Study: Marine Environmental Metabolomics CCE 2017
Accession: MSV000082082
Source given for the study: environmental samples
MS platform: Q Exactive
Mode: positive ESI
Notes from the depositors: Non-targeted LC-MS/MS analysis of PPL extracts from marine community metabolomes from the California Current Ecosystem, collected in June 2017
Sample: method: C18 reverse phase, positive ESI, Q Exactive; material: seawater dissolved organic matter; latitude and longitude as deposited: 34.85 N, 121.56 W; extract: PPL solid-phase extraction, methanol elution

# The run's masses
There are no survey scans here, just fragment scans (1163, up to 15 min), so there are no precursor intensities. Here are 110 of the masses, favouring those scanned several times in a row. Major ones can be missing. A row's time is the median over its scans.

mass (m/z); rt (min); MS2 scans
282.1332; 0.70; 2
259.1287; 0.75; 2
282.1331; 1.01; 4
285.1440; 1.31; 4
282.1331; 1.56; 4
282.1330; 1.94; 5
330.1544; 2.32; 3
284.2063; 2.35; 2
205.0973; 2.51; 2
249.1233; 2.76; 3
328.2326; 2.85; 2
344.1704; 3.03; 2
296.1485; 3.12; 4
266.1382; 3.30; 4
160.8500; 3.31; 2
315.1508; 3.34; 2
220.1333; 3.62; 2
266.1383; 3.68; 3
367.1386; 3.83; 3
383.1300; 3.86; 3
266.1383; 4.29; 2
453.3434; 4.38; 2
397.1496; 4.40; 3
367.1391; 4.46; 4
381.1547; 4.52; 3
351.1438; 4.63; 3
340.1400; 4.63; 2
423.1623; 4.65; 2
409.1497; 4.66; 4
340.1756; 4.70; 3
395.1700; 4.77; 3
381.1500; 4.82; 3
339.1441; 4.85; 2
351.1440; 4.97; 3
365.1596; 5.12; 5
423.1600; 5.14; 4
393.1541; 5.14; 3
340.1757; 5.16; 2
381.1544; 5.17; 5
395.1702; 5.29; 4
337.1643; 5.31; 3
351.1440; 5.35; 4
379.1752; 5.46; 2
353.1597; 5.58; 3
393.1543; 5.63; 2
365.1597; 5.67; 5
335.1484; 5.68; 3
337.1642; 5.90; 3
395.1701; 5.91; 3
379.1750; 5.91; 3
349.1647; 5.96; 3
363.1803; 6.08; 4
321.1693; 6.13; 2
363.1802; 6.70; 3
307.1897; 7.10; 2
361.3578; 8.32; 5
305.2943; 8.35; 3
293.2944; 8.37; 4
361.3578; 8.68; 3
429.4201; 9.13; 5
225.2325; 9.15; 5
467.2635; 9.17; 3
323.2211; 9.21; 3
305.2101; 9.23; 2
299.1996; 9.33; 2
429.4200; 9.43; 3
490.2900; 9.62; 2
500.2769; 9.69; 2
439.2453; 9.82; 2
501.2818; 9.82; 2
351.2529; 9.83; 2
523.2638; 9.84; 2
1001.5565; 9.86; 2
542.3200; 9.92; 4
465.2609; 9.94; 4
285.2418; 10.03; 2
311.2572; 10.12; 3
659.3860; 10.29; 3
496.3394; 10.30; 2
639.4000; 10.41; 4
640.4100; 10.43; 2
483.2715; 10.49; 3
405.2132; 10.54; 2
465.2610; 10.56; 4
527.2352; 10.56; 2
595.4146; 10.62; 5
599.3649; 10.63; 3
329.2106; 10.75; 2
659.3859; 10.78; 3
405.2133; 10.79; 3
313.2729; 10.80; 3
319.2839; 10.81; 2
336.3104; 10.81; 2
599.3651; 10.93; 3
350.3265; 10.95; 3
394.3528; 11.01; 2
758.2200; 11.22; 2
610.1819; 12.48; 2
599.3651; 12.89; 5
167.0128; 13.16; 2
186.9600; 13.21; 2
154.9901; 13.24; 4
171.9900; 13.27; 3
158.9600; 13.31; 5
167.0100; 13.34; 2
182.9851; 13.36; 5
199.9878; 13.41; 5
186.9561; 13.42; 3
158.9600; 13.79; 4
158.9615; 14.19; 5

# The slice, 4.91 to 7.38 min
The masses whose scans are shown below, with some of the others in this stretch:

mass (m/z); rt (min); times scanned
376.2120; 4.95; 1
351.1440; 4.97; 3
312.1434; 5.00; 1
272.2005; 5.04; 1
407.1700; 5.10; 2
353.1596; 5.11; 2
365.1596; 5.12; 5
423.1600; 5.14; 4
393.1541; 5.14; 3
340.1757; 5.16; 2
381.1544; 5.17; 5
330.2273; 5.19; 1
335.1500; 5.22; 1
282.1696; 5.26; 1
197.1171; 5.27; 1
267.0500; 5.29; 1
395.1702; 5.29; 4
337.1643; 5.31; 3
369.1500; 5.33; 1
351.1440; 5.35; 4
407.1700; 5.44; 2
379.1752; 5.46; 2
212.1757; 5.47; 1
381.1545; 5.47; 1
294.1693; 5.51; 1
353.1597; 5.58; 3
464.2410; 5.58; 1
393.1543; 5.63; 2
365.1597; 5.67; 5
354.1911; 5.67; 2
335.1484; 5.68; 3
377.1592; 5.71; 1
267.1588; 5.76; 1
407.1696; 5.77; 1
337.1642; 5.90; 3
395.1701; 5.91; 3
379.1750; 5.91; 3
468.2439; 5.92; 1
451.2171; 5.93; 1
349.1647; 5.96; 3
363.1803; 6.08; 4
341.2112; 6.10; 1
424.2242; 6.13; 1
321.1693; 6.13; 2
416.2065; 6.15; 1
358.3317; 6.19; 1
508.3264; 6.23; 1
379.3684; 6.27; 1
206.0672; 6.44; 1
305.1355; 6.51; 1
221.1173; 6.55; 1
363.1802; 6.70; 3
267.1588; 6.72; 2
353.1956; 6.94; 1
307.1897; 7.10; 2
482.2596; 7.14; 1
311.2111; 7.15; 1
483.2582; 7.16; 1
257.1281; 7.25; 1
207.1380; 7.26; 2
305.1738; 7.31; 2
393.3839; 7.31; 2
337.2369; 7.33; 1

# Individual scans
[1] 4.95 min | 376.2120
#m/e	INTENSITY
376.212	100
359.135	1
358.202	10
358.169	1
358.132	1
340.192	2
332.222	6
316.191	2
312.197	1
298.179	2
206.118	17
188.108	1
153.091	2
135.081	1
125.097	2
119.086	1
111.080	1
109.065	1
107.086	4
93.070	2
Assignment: Ion formula C21H30NO5+; adduct and structure open. Confidence 1.00.
Peak assignments: 93.070 C7H9+ | 107.086 C8H11+ | 109.065 C7H9O+ | 111.080 C7H11O+ | 119.086 C9H11+ | 125.097 C8H13O+ | 135.081 C9H11O+ | 153.091 C9H13O2+ | 188.108 C12H14NO+ | 206.118 C12H16NO2+ | 312.197 C20H26NO2+ (CH2O2 + H2O lost) | 316.191 C19H26NO3+ (C2H4O2 lost) | 332.222 C20H30NO3+ (CO2 lost) | 340.192 C21H26NO3+ (2 H2O lost) | 358.202 C21H28NO4+ (H2O lost) | 376.212 C21H30NO5+ precursor

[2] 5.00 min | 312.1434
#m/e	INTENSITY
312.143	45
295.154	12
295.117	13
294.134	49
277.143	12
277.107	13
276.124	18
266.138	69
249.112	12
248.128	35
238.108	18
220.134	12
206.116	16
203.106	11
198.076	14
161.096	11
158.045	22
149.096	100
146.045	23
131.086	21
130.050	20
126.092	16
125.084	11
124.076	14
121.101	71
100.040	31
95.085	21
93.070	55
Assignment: Likely formula C15H21NO6 ([M+H]+, ion C15H22NO6+). Confidence 0.78.
Peak assignments: 93.070 C7H9+ | 95.085 C7H11+ | 100.040 C4H6NO2+ | 121.101 C9H13+ | 124.076 C7H10NO+ | 126.092 C7H12NO+ | 130.050 C5H8NO3+ | 131.086 C10H11+ | 146.045 C5H8NO4+ | 149.096 C10H13O+ | 158.045 C6H8NO4+ | 161.096 C11H13O+ | 198.076 C9H12NO4+ | 203.106 C13H15O2+ | 238.108 C12H16NO4+ (C3H6O2 lost) | 248.128 C14H18NO3+ (CH2O2 + H2O lost) | 249.112 C14H17O4+ (CH5NO2 lost) | 266.138 C14H20NO4+ (CH2O2 lost) | 276.124 C15H18NO4+ (2 H2O lost) | 277.107 C15H17O5+ (H2O + NH3 lost) | 294.134 C15H20NO5+ (H2O lost) | 295.117 C15H19O6+ (NH3 lost) | 312.143 C15H22NO6+ precursor

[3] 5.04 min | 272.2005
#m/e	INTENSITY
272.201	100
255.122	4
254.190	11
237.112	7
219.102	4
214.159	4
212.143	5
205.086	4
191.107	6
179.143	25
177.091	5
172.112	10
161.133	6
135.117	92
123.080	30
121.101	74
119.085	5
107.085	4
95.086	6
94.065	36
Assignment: Ion formula C18H26NO+; adduct and structure open. Confidence 0.99.
Peak assignments: 94.065 C6H8N+ | 95.086 C7H11+ | 107.085 C8H11+ | 119.085 C9H11+ | 121.101 C9H13+ | 123.080 C8H11O+ | 135.117 C10H15+ | 161.133 C12H17+ | 172.112 C12H14N+ | 179.143 C12H19O+ (C6H7N lost) | 212.143 C15H18N+ (C3H8O lost) | 214.159 C15H20N+ (C3H6O lost) | 254.190 C18H24N+ (H2O lost) | 272.201 C18H26NO+ precursor

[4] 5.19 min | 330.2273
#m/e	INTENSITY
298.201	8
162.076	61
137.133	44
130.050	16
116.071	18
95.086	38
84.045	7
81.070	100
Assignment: Likely formula C17H31NO5 ([M+H]+, ion C17H32NO5+). Confidence 0.74.
Peak assignments: 81.070 C6H9+ | 84.045 C4H6NO+ | 95.086 C7H11+ | 116.071 C5H10NO2+ | 130.050 C5H8NO3+ | 137.133 C10H17+ | 162.076 C6H12NO4+ | 298.201 C16H28NO4+ (CH4O lost)

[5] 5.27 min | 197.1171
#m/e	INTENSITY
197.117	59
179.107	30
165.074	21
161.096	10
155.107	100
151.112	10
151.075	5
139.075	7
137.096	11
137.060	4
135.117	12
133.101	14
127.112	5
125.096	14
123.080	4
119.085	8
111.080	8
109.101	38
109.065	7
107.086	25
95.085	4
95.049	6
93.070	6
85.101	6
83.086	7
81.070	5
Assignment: Ion formula C11H17O3+; adduct and structure open. Confidence 1.00.
Peak assignments: 81.070 C6H9+ | 83.086 C6H11+ | 85.101 C6H13+ | 93.070 C7H9+ | 95.049 C6H7O+ | 95.085 C7H11+ | 107.086 C8H11+ (C3H6O3 lost) | 109.065 C7H9O+ (C4H8O2 lost) | 109.101 C8H13+ (C3H4O3 lost) | 111.080 C7H11O+ (C4H6O2 lost) | 119.085 C9H11+ (C2H6O3 lost) | 123.080 C8H11O+ (C3H6O2 lost) | 125.096 C8H13O+ (C3H4O2 lost) | 127.112 C8H15O+ (C3H2O2 lost) | 133.101 C10H13+ (CH2O2 + H2O lost) | 135.117 C10H15+ (CH2O3 lost) | 137.060 C8H9O2+ (C3H8O lost) | 137.096 C9H13O+ (C2H4O2 lost) | 139.075 C8H11O2+ (C3H6O lost) | 151.075 C9H11O2+ (C2H6O lost) | 151.112 C10H15O+ (CH2O2 lost) | 155.107 C9H15O2+ (C2H2O lost) | 161.096 C11H13O+ (2 H2O lost) | 179.107 C11H15O2+ (H2O lost) | 197.117 C11H17O3+ precursor

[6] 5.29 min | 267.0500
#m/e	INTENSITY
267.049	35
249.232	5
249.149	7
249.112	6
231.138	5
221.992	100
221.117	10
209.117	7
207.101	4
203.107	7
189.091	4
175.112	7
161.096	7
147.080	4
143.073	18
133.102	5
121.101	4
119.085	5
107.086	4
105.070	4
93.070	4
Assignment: Likely formula C12H15BrN2 ([M+H]+, ion C12H16BrN2+). Confidence 0.96.
Peak assignments: 93.070 C7H9+ | 105.070 C8H9+ | 107.086 C8H11+ | 119.085 C9H11+ | 121.101 C9H13+ | 133.102 C10H13+ | 143.073 C10H9N+• | 221.992 C10H9BrN+ (C2H7N lost) | 267.049 C12H16BrN2+ precursor

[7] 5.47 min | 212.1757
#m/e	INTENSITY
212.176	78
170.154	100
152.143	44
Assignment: Likely formula C11H21N3O ([M+H]+, ion C11H22N3O+). Confidence 0.82.
Peak assignments: 152.143 C10H18N+ (CH4N2O lost) | 170.154 C10H20NO+ (CH2N2 lost) | 212.176 C11H22N3O+ precursor

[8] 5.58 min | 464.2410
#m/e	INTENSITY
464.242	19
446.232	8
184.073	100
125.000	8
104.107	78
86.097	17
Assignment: Best formula C21H38NO8P as [M+H]+; not identified further.
Peak assignments: 86.097 C5H12N+ | 104.107 C5H14NO+ | 125.000 C2H6O4P+ | 184.073 C5H15NO4P+ | 446.232 C21H37NO7P+ (H2O lost) | 464.242 C21H39NO8P+ precursor

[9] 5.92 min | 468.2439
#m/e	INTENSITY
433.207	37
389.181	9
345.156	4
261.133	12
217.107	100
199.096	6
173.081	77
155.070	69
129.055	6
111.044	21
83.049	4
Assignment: Likely formula C20H34O11 ([M+NH4]+, ion C20H38NO11+). Confidence 0.97.
Peak assignments: 83.049 C5H7O+ | 111.044 C6H7O2+ | 129.055 C6H9O3+ | 155.070 C8H11O3+ | 173.081 C8H13O4+ | 199.096 C10H15O4+ | 217.107 C10H17O5+ | 261.133 C12H21O6+ | 389.181 C18H29O9+ | 433.207 C20H33O10+ (H2O + NH3 lost)
Structure candidates for C20H34O11 [M+NH4]+, most likely first: O=C(O)CCCCC(=O)OCCOCCOCCOCCOC(=O)CCCCC(=O)O (0.07) | O=C(CCCCC(=O)OCCOCCOC(=O)CCCCC(=O)OCCO)OCCO (in silico) (0.05) | something else (0.88)

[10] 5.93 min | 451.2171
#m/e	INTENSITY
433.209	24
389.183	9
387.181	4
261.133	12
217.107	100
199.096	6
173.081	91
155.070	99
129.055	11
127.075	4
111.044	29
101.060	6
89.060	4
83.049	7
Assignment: Elutes with scan 9, and the two masses fit one molecule, C20H34O11, as [M+NH4]+ there and [M+H]+ here. The ion is then C20H35O11+.
Peak assignments: 83.049 C5H7O+ | 89.060 C4H9O2+ | 101.060 C5H9O2+ | 111.044 C6H7O2+ | 127.075 C7H11O2+ | 129.055 C6H9O3+ | 155.070 C8H11O3+ | 173.081 C8H13O4+ | 199.096 C10H15O4+ | 217.107 C10H17O5+ | 261.133 C12H21O6+
Structure candidates for C20H34O11 [M+H]+, most likely first: O=C(O)CCCCC(=O)OCCOCCOC(=O)CCCCC(=O)OCCOCCO (in silico) (0.08) | O=C(CCCCC(=O)OCCOCCOC(=O)CCCCC(=O)OCCO)OCCO (in silico) (0.06) | something else (0.86)

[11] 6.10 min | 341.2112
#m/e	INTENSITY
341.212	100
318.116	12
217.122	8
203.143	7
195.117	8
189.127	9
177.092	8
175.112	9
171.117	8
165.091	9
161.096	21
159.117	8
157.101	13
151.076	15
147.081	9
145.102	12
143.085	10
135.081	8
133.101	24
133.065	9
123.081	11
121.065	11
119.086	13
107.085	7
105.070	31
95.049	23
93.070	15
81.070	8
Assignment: Ion formula C22H29O3+; adduct and structure open. Confidence 1.00.
Peak assignments: 81.070 C6H9+ | 93.070 C7H9+ | 95.049 C6H7O+ | 105.070 C8H9+ | 107.085 C8H11+ | 119.086 C9H11+ | 121.065 C8H9O+ | 123.081 C8H11O+ | 133.065 C9H9O+ | 133.101 C10H13+ | 135.081 C9H11O+ | 143.085 C11H11+ | 147.081 C10H11O+ | 151.076 C9H11O2+ | 157.101 C12H13+ | 159.117 C12H15+ | 161.096 C11H13O+ | 165.091 C10H13O2+ | 171.117 C13H15+ | 175.112 C12H15O+ | 177.092 C11H13O2+ | 189.127 C13H17O+ | 195.117 C15H15+ | 203.143 C14H19O+ | 217.122 C14H17O2+ | 341.212 C22H29O3+ precursor

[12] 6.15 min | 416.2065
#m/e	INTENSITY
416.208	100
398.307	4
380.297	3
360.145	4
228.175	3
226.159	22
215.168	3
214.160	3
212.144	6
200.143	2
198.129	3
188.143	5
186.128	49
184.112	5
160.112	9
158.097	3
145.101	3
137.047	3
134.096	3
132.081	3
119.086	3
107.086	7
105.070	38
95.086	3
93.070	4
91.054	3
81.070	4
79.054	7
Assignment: Likely formula C23H29NO6 ([M+H]+, ion C23H30NO6+). Confidence 0.82.
Peak assignments: 79.054 C6H7+ | 81.070 C6H9+ | 91.054 C7H7+ | 93.070 C7H9+ | 95.086 C7H11+ | 105.070 C8H9+ | 107.086 C8H11+ | 119.086 C9H11+ | 132.081 C9H10N+ | 134.096 C9H12N+ | 158.097 C11H12N+ | 160.112 C11H14N+ | 184.112 C13H14N+ | 186.128 C13H16N+ | 188.143 C13H18N+ | 200.143 C14H18N+ | 212.144 C15H18N+ | 214.160 C15H20N+ | 226.159 C16H20N+ | 228.175 C16H22N+ | 360.145 C19H22NO6+ (C4H8 lost) | 416.208 C23H30NO6+ precursor
Structure candidates for C23H29NO6 [M+H]+, most likely first: Protostemotinine, COC1=C(C)C(=O)OC12C(=O)C(C)=C1CCCCN3C(C4CC(C)C(=O)O4)CCC132 (0.08) | COCCC=CC12C3CC4C5C(C)C(=C6OC(=O)C(C)=C6OC)OC5(O3)C1CCN42 (0.05) | something else (0.87)

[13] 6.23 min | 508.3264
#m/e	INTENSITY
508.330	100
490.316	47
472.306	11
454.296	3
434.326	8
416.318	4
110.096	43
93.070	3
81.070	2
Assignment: Ion formula C28H46NO7+; adduct and structure open. Confidence 1.00.
Peak assignments: 81.070 C6H9+ | 93.070 C7H9+ | 110.096 C7H12N+ | 434.326 C26H44NO4+ (C2H2O3 lost) | 454.296 C28H40NO4+ (3 H2O lost) | 472.306 C28H42NO5+ (2 H2O lost) | 490.316 C28H44NO6+ (H2O lost) | 508.330 C28H46NO7+ precursor

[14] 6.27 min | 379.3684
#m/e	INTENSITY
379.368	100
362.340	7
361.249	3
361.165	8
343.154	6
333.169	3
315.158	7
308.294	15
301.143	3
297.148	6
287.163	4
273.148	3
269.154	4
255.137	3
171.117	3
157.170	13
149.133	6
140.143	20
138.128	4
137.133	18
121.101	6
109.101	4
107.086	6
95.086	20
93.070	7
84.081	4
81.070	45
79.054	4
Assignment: Likely formula C24H46N2O ([M+H]+, ion C24H47N2O+). Confidence 0.77.
Peak assignments: 79.054 C6H7+ | 81.070 C6H9+ | 84.081 C5H10N+ | 93.070 C7H9+ | 95.086 C7H11+ | 107.086 C8H11+ | 109.101 C8H13+ | 121.101 C9H13+ | 137.133 C10H17+ | 138.128 C9H16N+ | 140.143 C9H18N+ | 149.133 C11H17+ | 157.170 C9H21N2+ | 171.117 C13H15+ | 308.294 C20H38NO+ (C4H9N lost) | 379.368 C24H47N2O+ precursor

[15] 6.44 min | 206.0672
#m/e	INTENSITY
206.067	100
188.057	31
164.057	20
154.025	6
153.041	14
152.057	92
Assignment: Ion formula C8H8N5O2+; adduct and structure open. Confidence 1.00.
Peak assignments: 152.057 C5H6N5O+ (C3H2O lost) | 153.041 C5H5N4O2+ (C3H3N lost) | 164.057 C6H6N5O+ (C2H2O lost) | 188.057 C8H6N5O+ (H2O lost) | 206.067 C8H8N5O2+ precursor

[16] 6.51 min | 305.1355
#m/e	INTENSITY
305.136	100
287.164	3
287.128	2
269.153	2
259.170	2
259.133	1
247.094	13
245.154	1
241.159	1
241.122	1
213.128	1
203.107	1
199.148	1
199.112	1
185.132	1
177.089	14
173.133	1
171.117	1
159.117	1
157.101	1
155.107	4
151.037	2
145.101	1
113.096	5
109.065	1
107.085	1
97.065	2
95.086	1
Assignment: Likely formula C15H22O5 ([M+Na]+, ion C15H22NaO5+). Confidence 0.91.
Peak assignments: 95.086 C7H11+ | 97.065 C6H9O+ | 107.085 C8H11+ | 109.065 C7H9O+ | 113.096 C7H13O+ | 151.037 C6H8NaO3+ | 155.107 C9H15O2+ | 157.101 C12H13+ | 159.117 C12H15+ | 171.117 C13H15+ | 173.133 C13H17+ | 177.089 C9H14NaO2+ | 185.132 C14H17+ | 199.112 C14H15O+ | 203.107 C13H15O2+ | 213.128 C15H17O+ | 247.094 C12H16NaO4+ (C3H6O lost) | 305.136 C15H22NaO5+ precursor

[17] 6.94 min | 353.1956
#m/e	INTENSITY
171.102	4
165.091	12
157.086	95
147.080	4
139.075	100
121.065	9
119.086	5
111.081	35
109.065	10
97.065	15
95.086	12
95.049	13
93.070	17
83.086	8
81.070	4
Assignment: Ion formula C19H29O6+; adduct and structure open. Confidence 1.00.
Peak assignments: 81.070 C6H9+ | 83.086 C6H11+ | 93.070 C7H9+ | 95.049 C6H7O+ | 95.086 C7H11+ | 97.065 C6H9O+ | 109.065 C7H9O+ | 111.081 C7H11O+ | 119.086 C9H11+ | 121.065 C8H9O+ | 139.075 C8H11O2+ | 147.080 C10H11O+ | 157.086 C8H13O3+ | 165.091 C10H13O2+ | 171.102 C9H15O3+

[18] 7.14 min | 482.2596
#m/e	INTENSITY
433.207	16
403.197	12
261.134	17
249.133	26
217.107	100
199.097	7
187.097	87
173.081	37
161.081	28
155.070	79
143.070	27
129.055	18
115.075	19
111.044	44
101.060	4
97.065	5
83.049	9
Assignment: Likely formula C21H36O11 ([M+NH4]+, ion C21H40NO11+). Confidence 0.95.
Peak assignments: 83.049 C5H7O+ | 97.065 C6H9O+ | 101.060 C5H9O2+ | 111.044 C6H7O2+ | 115.075 C6H11O2+ | 129.055 C6H9O3+ | 143.070 C7H11O3+ | 155.070 C8H11O3+ | 161.081 C7H13O4+ | 173.081 C8H13O4+ | 187.097 C9H15O4+ | 199.097 C10H15O4+ | 217.107 C10H17O5+ | 249.133 C11H21O6+ | 261.134 C12H21O6+ | 403.197 C19H31O9+ | 433.207 C20H33O10+

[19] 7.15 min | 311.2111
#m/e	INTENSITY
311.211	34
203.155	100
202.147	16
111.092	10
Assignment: Ion formula probably C20H27N2O+. Confidence 0.79.
Peak assignments: 111.092 C6H11N2+ | 202.147 C13H18N2+• | 203.155 C13H19N2+ | 311.211 C20H27N2O+ precursor

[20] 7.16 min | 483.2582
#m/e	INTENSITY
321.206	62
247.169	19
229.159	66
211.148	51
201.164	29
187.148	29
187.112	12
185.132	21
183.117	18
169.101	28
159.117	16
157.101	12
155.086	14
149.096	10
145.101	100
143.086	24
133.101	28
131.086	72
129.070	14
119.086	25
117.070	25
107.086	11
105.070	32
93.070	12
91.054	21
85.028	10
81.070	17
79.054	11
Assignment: Ion formula C25H39O9+; adduct and structure open. Confidence 0.98.
Peak assignments: 79.054 C6H7+ | 81.070 C6H9+ | 85.028 C4H5O2+ | 91.054 C7H7+ | 93.070 C7H9+ | 105.070 C8H9+ | 107.086 C8H11+ | 117.070 C9H9+ | 119.086 C9H11+ | 129.070 C10H9+ | 131.086 C10H11+ | 133.101 C10H13+ | 143.086 C11H11+ | 149.096 C10H13O+ | 155.086 C12H11+ | 157.101 C12H13+ | 159.117 C12H15+ | 169.101 C13H13+ | 183.117 C14H15+ | 185.132 C14H17+ | 187.112 C13H15O+ | 187.148 C14H19+ | 201.164 C15H21+ | 211.148 C16H19+ | 229.159 C16H21O+ | 247.169 C16H23O2+ | 321.206 C19H29O4+

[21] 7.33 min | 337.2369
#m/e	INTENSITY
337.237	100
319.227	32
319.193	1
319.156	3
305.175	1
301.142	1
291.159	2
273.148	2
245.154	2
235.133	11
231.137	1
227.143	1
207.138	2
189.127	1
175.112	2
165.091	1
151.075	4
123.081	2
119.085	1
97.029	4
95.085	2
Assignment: Ion formula C20H33O4+; adduct and structure open. Confidence 1.00.
Peak assignments: 95.085 C7H11+ | 97.029 C5H5O2+ | 119.085 C9H11+ | 123.081 C8H11O+ | 151.075 C9H11O2+ | 165.091 C10H13O2+ | 175.112 C12H15O+ | 189.127 C13H17O+ | 207.138 C13H19O2+ | 235.133 C14H19O3+ | 319.227 C20H31O3+ (H2O lost) | 337.237 C20H33O4+ precursor

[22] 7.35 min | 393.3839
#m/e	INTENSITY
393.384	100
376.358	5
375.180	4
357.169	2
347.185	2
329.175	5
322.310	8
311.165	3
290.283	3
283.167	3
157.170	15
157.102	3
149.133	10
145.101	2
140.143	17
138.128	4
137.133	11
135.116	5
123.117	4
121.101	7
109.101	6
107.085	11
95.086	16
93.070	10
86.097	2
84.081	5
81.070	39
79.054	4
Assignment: Likely formula C25H48N2O ([M+H]+, ion C25H49N2O+). Confidence 0.83.
Peak assignments: 79.054 C6H7+ | 81.070 C6H9+ | 84.081 C5H10N+ | 86.097 C5H12N+ | 93.070 C7H9+ | 95.086 C7H11+ | 107.085 C8H11+ | 109.101 C8H13+ | 121.101 C9H13+ | 123.117 C9H15+ | 135.116 C10H15+ | 137.133 C10H17+ | 138.128 C9H16N+ | 140.143 C9H18N+ | 149.133 C11H17+ | 157.102 C12H13+ | 157.170 C9H21N2+ | 322.310 C21H40NO+ (C4H9N lost) | 376.358 C25H46NO+ (NH3 lost) | 393.384 C25H49N2O+ precursor

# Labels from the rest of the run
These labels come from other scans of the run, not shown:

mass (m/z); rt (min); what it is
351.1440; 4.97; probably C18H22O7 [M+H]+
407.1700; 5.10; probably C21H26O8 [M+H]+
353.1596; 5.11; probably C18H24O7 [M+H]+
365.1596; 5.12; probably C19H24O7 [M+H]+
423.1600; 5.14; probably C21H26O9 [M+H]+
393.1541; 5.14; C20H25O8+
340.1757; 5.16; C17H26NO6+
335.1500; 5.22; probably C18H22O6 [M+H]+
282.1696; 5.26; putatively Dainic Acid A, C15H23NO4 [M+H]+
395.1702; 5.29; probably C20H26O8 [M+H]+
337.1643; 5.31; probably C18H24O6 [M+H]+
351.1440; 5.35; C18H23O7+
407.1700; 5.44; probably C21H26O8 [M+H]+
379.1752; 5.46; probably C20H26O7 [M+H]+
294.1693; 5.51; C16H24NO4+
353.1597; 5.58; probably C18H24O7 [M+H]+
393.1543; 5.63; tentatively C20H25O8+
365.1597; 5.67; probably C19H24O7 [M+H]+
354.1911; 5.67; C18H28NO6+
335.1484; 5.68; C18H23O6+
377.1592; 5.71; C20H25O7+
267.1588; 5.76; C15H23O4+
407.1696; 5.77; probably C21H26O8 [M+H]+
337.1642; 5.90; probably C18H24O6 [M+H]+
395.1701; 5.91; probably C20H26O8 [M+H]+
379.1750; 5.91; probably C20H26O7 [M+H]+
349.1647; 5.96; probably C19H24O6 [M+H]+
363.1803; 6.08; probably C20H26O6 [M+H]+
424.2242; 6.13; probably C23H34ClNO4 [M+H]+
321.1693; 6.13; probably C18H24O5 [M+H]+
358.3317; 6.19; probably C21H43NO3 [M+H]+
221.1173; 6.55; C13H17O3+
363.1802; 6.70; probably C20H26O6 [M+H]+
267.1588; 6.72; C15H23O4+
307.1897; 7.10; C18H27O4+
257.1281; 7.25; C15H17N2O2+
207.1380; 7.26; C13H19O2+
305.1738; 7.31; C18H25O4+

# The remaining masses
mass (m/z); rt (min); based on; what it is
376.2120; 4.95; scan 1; C21H30NO5+
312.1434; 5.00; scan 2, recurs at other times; probably C15H21NO6 [M+H]+ (perhaps background, or a peak's tail)
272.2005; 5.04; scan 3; C18H26NO+
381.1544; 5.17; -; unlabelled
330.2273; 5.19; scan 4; probably C17H31NO5 [M+H]+
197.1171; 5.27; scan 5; C11H17O3+
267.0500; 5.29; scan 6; probably C12H15BrN2 [M+H]+
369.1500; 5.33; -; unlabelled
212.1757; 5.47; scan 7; probably C11H21N3O [M+H]+
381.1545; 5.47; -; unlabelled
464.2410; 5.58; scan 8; probably C21H38NO8P [M+H]+
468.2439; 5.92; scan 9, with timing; probably [M+NH4]+ of the molecule that gives 451.2171 (C20H34O11)
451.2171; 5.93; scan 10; probably C20H34O11 [M+H]+
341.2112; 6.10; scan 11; C22H29O3+
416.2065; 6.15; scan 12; probably C23H29NO6 [M+H]+
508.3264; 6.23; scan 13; C28H46NO7+
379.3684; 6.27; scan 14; probably C24H46N2O [M+H]+
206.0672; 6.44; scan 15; C8H8N5O2+
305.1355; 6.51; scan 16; probably C15H22O5 [M+Na]+
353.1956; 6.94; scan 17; C19H29O6+
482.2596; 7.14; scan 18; probably C21H36O11 [M+NH4]+
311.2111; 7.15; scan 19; tentatively C20H27N2O+
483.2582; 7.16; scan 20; C25H39O9+
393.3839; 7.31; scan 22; probably C25H48N2O [M+H]+
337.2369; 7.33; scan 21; C20H33O4+

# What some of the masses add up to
- At 5.93 min, 2 masses probably come from one molecule, C20H34O11: 451.2171 [M+H]+ and 468.2439 [M+NH4]+.